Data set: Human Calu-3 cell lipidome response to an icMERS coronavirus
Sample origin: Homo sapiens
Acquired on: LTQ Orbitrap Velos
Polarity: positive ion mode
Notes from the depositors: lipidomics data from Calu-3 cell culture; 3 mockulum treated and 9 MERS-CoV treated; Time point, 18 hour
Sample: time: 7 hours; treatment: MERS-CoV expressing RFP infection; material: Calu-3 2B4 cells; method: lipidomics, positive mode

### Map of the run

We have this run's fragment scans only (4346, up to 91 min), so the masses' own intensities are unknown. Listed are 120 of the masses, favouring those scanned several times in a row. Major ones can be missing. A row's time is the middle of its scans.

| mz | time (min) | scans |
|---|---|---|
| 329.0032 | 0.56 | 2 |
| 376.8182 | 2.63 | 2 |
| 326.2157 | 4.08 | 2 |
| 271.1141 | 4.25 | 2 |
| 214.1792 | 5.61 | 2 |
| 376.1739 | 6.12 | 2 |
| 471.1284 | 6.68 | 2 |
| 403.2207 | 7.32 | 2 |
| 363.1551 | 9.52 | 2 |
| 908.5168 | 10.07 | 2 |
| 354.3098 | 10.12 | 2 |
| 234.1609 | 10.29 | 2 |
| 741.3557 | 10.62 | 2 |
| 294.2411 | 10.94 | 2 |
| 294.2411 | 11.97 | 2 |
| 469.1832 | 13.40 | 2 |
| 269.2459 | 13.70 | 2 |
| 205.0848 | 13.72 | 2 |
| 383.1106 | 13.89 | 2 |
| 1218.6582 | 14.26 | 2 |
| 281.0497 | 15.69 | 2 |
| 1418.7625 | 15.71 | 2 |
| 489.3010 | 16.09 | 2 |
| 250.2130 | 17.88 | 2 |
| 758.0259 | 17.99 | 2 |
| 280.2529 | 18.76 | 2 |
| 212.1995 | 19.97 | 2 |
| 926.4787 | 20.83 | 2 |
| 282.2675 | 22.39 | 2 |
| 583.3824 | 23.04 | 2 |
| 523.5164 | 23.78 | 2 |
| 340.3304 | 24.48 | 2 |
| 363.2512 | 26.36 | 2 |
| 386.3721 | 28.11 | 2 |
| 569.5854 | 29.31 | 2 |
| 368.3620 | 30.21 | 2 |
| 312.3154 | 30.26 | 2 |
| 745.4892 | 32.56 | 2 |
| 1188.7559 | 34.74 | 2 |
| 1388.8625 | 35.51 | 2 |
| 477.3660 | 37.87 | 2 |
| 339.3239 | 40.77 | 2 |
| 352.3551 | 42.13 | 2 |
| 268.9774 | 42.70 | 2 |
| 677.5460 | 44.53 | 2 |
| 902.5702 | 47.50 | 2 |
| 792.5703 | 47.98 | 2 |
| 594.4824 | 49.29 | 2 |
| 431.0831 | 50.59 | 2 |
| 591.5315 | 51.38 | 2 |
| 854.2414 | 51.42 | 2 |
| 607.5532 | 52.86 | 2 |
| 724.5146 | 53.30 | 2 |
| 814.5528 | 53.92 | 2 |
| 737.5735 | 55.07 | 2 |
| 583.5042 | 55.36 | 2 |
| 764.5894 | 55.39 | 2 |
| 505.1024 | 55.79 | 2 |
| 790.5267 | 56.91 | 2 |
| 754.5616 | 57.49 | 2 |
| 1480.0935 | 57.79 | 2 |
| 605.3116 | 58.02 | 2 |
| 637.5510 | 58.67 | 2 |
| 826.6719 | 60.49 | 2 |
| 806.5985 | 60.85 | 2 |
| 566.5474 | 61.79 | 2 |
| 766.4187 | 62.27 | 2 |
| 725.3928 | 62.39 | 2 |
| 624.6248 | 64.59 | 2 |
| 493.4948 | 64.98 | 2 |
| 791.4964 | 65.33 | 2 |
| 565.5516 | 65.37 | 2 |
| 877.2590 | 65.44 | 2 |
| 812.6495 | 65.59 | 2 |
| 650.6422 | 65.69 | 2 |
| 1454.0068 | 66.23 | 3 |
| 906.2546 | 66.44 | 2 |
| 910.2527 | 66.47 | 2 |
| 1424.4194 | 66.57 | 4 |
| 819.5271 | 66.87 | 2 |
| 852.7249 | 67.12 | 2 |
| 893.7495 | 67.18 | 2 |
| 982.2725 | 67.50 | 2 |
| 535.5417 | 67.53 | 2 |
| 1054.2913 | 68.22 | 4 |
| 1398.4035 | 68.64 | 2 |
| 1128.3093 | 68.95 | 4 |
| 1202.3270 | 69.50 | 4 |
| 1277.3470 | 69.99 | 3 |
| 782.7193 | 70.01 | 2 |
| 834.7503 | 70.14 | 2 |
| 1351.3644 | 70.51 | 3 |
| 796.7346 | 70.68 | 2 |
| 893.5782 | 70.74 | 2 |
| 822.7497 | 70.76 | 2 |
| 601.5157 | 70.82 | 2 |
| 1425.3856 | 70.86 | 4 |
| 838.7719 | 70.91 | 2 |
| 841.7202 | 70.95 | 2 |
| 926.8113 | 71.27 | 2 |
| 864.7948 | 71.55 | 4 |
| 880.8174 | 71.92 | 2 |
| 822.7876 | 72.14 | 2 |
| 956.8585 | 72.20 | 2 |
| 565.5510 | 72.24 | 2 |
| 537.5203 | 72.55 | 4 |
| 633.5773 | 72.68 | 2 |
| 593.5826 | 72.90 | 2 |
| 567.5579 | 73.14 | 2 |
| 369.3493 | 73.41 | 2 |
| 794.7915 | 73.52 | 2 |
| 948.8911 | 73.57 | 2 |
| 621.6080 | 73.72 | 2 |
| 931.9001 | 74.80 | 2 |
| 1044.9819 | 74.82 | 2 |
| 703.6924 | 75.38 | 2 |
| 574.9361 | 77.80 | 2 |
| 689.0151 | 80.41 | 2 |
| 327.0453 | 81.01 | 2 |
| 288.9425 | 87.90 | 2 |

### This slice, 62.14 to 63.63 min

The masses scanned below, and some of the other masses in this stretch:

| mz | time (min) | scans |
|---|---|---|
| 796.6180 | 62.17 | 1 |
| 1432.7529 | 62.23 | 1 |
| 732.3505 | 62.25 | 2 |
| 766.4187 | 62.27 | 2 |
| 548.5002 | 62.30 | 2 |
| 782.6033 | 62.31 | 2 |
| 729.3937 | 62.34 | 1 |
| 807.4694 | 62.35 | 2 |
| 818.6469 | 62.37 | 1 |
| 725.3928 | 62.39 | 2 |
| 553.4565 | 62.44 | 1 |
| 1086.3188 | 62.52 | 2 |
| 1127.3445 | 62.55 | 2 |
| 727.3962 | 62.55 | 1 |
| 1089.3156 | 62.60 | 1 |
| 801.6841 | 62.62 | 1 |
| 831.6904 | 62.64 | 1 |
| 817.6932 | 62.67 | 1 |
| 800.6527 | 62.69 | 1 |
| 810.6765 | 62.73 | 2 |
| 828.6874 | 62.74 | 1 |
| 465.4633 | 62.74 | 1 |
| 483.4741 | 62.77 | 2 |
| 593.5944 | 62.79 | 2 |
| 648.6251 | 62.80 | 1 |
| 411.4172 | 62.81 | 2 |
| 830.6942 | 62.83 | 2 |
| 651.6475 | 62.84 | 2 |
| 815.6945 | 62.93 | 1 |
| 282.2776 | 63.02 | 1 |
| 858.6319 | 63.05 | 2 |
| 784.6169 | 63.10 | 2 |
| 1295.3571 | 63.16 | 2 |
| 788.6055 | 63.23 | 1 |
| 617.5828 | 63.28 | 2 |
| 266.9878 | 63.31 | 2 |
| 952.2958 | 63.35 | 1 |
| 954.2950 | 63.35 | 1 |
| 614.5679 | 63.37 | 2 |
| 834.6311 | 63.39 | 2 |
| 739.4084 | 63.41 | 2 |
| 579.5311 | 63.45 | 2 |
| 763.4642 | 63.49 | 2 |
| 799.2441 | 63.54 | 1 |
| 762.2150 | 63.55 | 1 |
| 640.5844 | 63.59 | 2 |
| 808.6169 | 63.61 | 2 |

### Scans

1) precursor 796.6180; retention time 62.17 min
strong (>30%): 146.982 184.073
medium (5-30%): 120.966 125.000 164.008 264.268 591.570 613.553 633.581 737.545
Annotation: Tentative composition C44H88NNaO7P+. Estimated probability 0.80. Class: Glycerophospholipids.
Assigned peaks:
146.982: C2H5NaO4P+
164.008: C2H8NNaO4P+
264.268: C18H34N+
591.570: C39H75O3+
633.581: C41H77O4+
737.545: C41H79NaO7P+ (loss of C3H9N)

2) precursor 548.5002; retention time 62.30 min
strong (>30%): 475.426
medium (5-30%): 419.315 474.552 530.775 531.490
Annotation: Composition C35H66NO3+; not identified further. This scan alone may not settle the call. Much of the strong signal is not assigned to this ion.

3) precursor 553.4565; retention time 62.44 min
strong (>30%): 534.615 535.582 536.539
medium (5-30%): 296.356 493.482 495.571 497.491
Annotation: Tentative composition C35H62NaO3+. Another ion of the same compound would help confirm this.

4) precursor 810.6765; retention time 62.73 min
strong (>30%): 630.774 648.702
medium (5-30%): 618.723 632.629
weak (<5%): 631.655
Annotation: Tentative composition C48H92NO8+. Much of the strong signal is not assigned to this ion.

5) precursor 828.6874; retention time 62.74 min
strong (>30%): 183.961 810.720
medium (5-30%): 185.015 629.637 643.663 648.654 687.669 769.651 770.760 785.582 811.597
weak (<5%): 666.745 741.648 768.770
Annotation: Tentative composition C48H94NO9+. This scan alone may not settle the call. Much of the strong signal is not assigned to this ion.

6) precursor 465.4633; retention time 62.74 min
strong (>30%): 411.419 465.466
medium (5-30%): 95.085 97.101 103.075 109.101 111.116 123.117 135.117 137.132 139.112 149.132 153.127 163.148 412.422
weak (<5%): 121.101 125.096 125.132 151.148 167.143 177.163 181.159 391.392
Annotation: Candidate ion formulas, none certain: C31H61O2+, score 0.82. Assuming C31H61O2+: assigned product ions: 411.419 C27H55O2+, 391.392 C27H51O+, 181.159 C12H21O+, 177.163 C13H21+, 167.143 C11H19O+, 163.148 C12H19+, 153.127 C10H17O+, 151.148 C11H19+, 149.132 C11H17+, 139.112 C9H15O+, 137.132 C10H17+, 135.117 C10H15+, 125.132 C9H17+, 125.096 C8H13O+, 123.117 C9H15+, 121.101 C9H13+, 111.116 C8H15+, 109.101 C8H13+, 103.075 C5H11O2+, 97.101 C7H13+, 95.085 C7H11+. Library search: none.

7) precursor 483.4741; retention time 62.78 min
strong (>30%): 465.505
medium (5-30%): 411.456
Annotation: Tentative composition C31H63O3+. This scan alone may not settle the call. Much of the strong signal is not assigned to this ion.

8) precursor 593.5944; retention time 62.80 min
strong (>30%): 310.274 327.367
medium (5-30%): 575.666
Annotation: Tentative composition C38H77N2O2+. This scan alone may not settle the call. Much of the strong signal is not assigned to this ion.

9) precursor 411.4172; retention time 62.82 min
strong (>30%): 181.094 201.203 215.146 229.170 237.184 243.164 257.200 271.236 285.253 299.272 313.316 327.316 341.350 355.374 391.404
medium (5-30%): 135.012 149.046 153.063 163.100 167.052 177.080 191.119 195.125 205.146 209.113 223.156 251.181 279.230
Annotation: Tentative composition C27H55O2+. This scan alone may not settle the call. Much of the strong signal is not assigned to this ion.

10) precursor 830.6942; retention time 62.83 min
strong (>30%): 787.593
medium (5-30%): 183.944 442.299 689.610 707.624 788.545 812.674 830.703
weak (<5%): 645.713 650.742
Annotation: Composition C48H97NO7P+; not identified further. This scan alone may not settle the call. Much of the strong signal is not assigned to this ion.

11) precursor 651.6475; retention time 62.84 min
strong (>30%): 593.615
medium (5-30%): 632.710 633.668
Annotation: Likely inorganic or metal-containing ion. Estimated probability 0.80.

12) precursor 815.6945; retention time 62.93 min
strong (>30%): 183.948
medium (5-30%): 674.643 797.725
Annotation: Tentative composition C47H96N2O6P+. This scan alone may not settle the call. Much of the strong signal is not assigned to this ion.

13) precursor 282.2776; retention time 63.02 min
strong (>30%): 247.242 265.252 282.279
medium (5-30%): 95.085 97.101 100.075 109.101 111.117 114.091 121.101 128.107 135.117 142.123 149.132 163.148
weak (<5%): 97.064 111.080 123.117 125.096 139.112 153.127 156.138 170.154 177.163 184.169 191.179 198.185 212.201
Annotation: Tentatively the lipid FA 18:1 amide (C18H35NO, [M+H]+). Estimated probability 0.61.
Assigned peaks:
95.085: C7H11+ (loss of C11H25NO)
97.064: C6H9O+ (loss of C12H27N)
97.101: C7H13+ (loss of C11H23NO)
100.075: C5H10NO+ (loss of C13H26)
109.101: C8H13+ (loss of C10H23NO)
111.080: C7H11O+ (loss of C11H25N)
111.117: C8H15+ (loss of C10H21NO)
114.091: C6H12NO+ (loss of C12H24)
121.101: C9H13+
123.117: C9H15+ (loss of C9H21NO)
125.096: C8H13O+ (loss of C10H23N)
128.107: C7H14NO+ (loss of C11H22)
135.117: C10H15+
139.112: C9H15O+ (loss of C9H21N)
142.123: C8H16NO+ (loss of C10H20)
149.132: C11H17+
153.127: C10H17O+ (loss of C8H19N)
156.138: C9H18NO+ (loss of C9H18)
170.154: C10H20NO+ (loss of C8H16)
184.169: C11H22NO+ (loss of C7H14)
198.185: C12H24NO+ (loss of C6H12)
212.201: C13H26NO+ (loss of C5H10)
247.242: C18H31+ (loss of H2O + NH3)
265.252: C18H33O+ (loss of NH3)
282.279: C18H36NO+ precursor

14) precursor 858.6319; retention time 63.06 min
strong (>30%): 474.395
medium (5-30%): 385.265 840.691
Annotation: Composition C51H89NO7P+; not identified further. Estimated probability 0.96. Class: Glycerophospholipids. This scan alone may not settle the call.
Assigned peaks:
474.395: C30H52NO3+

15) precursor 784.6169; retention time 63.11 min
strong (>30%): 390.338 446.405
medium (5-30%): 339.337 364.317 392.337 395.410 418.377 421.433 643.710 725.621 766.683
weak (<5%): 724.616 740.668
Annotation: Tentative composition C45H87NO7P+.

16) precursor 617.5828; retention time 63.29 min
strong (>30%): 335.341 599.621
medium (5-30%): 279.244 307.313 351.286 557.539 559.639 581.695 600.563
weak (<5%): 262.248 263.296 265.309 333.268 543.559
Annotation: Tentative composition C41H77O3+. This scan alone may not settle the call.

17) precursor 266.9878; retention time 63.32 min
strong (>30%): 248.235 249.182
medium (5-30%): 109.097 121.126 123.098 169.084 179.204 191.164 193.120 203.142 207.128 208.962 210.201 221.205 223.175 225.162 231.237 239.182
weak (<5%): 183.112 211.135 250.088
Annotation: Likely inorganic or metal-containing ion. This scan alone may not settle the call. Estimated probability 0.78.

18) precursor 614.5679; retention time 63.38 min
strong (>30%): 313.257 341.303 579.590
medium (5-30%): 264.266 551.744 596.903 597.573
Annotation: Tentative composition C37H76NO5+. This scan alone may not settle the call. Much of the strong signal is not assigned to this ion.

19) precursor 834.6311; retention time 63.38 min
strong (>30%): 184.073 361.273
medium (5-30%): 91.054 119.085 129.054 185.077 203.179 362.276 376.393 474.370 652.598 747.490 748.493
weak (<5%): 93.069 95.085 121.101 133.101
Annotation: Tentative composition C49H89NO7P+. Estimated probability 0.59. Class: Glycerophospholipids.
Assigned peaks:
91.054: C7H7+
93.069: C7H9+
95.085: C7H11+
119.085: C9H11+
121.101: C9H13+
129.054: C6H9O3+
133.101: C10H13+
184.073: C5H15NO4P+
203.179: C15H23+
361.273: C23H37O3+
376.393: C26H50N+
474.370: C26H53NO4P+

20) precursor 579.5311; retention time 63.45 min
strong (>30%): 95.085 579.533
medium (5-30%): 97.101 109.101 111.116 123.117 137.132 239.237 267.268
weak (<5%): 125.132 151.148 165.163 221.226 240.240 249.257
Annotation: Tentative composition C37H71O4+.
Assigned peaks:
95.085: C7H11+
97.101: C7H13+
109.101: C8H13+
111.116: C8H15+
123.117: C9H15+
125.132: C9H17+
137.132: C10H17+
151.148: C11H19+
165.163: C12H21+
221.226: C16H29+
239.237: C16H31O+
249.257: C18H33+
267.268: C18H35O+
579.533: C37H71O4+ precursor

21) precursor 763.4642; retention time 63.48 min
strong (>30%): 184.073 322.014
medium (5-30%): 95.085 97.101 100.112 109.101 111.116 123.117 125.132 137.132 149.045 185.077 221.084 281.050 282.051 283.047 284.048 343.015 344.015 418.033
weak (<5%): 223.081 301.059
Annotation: Low-mass fragments fit 137.132 C10H17+, 125.132 C9H17+, 123.117 C9H15+, 111.116 C8H15+, 109.101 C8H13+, 100.112 C6H14N+, 97.101 C7H13+, 95.085 C7H11+. Formula: undetermined. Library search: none.

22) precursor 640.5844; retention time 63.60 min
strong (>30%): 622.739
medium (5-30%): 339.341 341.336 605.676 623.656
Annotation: Composition C39H78NO5+; not identified further. This scan alone may not settle the call. Much of the strong signal is not assigned to this ion.

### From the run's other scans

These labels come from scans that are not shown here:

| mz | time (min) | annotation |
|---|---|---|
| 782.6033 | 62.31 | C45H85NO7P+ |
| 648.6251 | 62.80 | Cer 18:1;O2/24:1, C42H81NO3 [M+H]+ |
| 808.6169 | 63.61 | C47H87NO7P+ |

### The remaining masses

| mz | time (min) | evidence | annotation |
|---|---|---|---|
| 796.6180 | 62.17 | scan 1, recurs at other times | tentatively C44H88NNaO7P+ (perhaps background, or a peak's tail) |
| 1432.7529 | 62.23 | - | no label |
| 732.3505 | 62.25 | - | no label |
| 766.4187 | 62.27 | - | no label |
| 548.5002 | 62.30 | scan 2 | probably C35H66NO3+ (the spectrum may be mixed) |
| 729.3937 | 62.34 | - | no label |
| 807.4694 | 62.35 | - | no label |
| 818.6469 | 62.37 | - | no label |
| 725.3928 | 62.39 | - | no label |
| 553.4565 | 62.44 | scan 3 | tentatively C35H62NaO3+ |
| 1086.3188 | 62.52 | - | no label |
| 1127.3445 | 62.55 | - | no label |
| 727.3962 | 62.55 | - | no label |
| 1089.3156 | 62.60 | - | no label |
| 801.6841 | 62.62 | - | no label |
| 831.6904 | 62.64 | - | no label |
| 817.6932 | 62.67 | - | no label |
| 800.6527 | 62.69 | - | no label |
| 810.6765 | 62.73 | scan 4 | tentatively C48H92NO8+ (the spectrum may be mixed) |
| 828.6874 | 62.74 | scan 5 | tentatively C48H94NO9+ (the spectrum may be mixed) |
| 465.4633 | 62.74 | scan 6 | no label |
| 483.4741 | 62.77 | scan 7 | tentatively C31H63O3+ (the spectrum may be mixed) |
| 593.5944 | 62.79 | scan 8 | tentatively C38H77N2O2+ (the spectrum may be mixed) |
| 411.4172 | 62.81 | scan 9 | tentatively C27H55O2+ (the spectrum may be mixed) |
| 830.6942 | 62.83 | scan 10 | probably C48H97NO7P+ (the spectrum may be mixed) |
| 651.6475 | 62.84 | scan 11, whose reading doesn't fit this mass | no label |
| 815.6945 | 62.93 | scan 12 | tentatively C47H96N2O6P+ (the spectrum may be mixed) |
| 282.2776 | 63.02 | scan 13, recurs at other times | tentatively FA 18:1 amide, C18H35NO [M+H]+, usually a lab contaminant (perhaps background, or a peak's tail) |
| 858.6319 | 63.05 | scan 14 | probably C51H89NO7P+ |
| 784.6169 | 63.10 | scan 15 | tentatively C45H87NO7P+ |
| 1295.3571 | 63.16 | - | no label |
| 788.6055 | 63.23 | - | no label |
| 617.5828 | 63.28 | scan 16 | tentatively C41H77O3+ |
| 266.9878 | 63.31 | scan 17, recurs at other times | probably an inorganic or metal-containing ion (perhaps background, or a peak's tail) |
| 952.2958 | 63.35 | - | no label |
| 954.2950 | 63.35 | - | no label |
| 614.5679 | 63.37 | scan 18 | tentatively C37H76NO5+ (the spectrum may be mixed) |
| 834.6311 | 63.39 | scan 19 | tentatively C49H89NO7P+ |
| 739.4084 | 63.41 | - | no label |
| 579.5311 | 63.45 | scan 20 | tentatively C37H71O4+ |
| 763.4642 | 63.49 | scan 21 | no label |
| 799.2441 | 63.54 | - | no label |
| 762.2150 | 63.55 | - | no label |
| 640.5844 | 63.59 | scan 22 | probably C39H78NO5+ (the spectrum may be mixed) |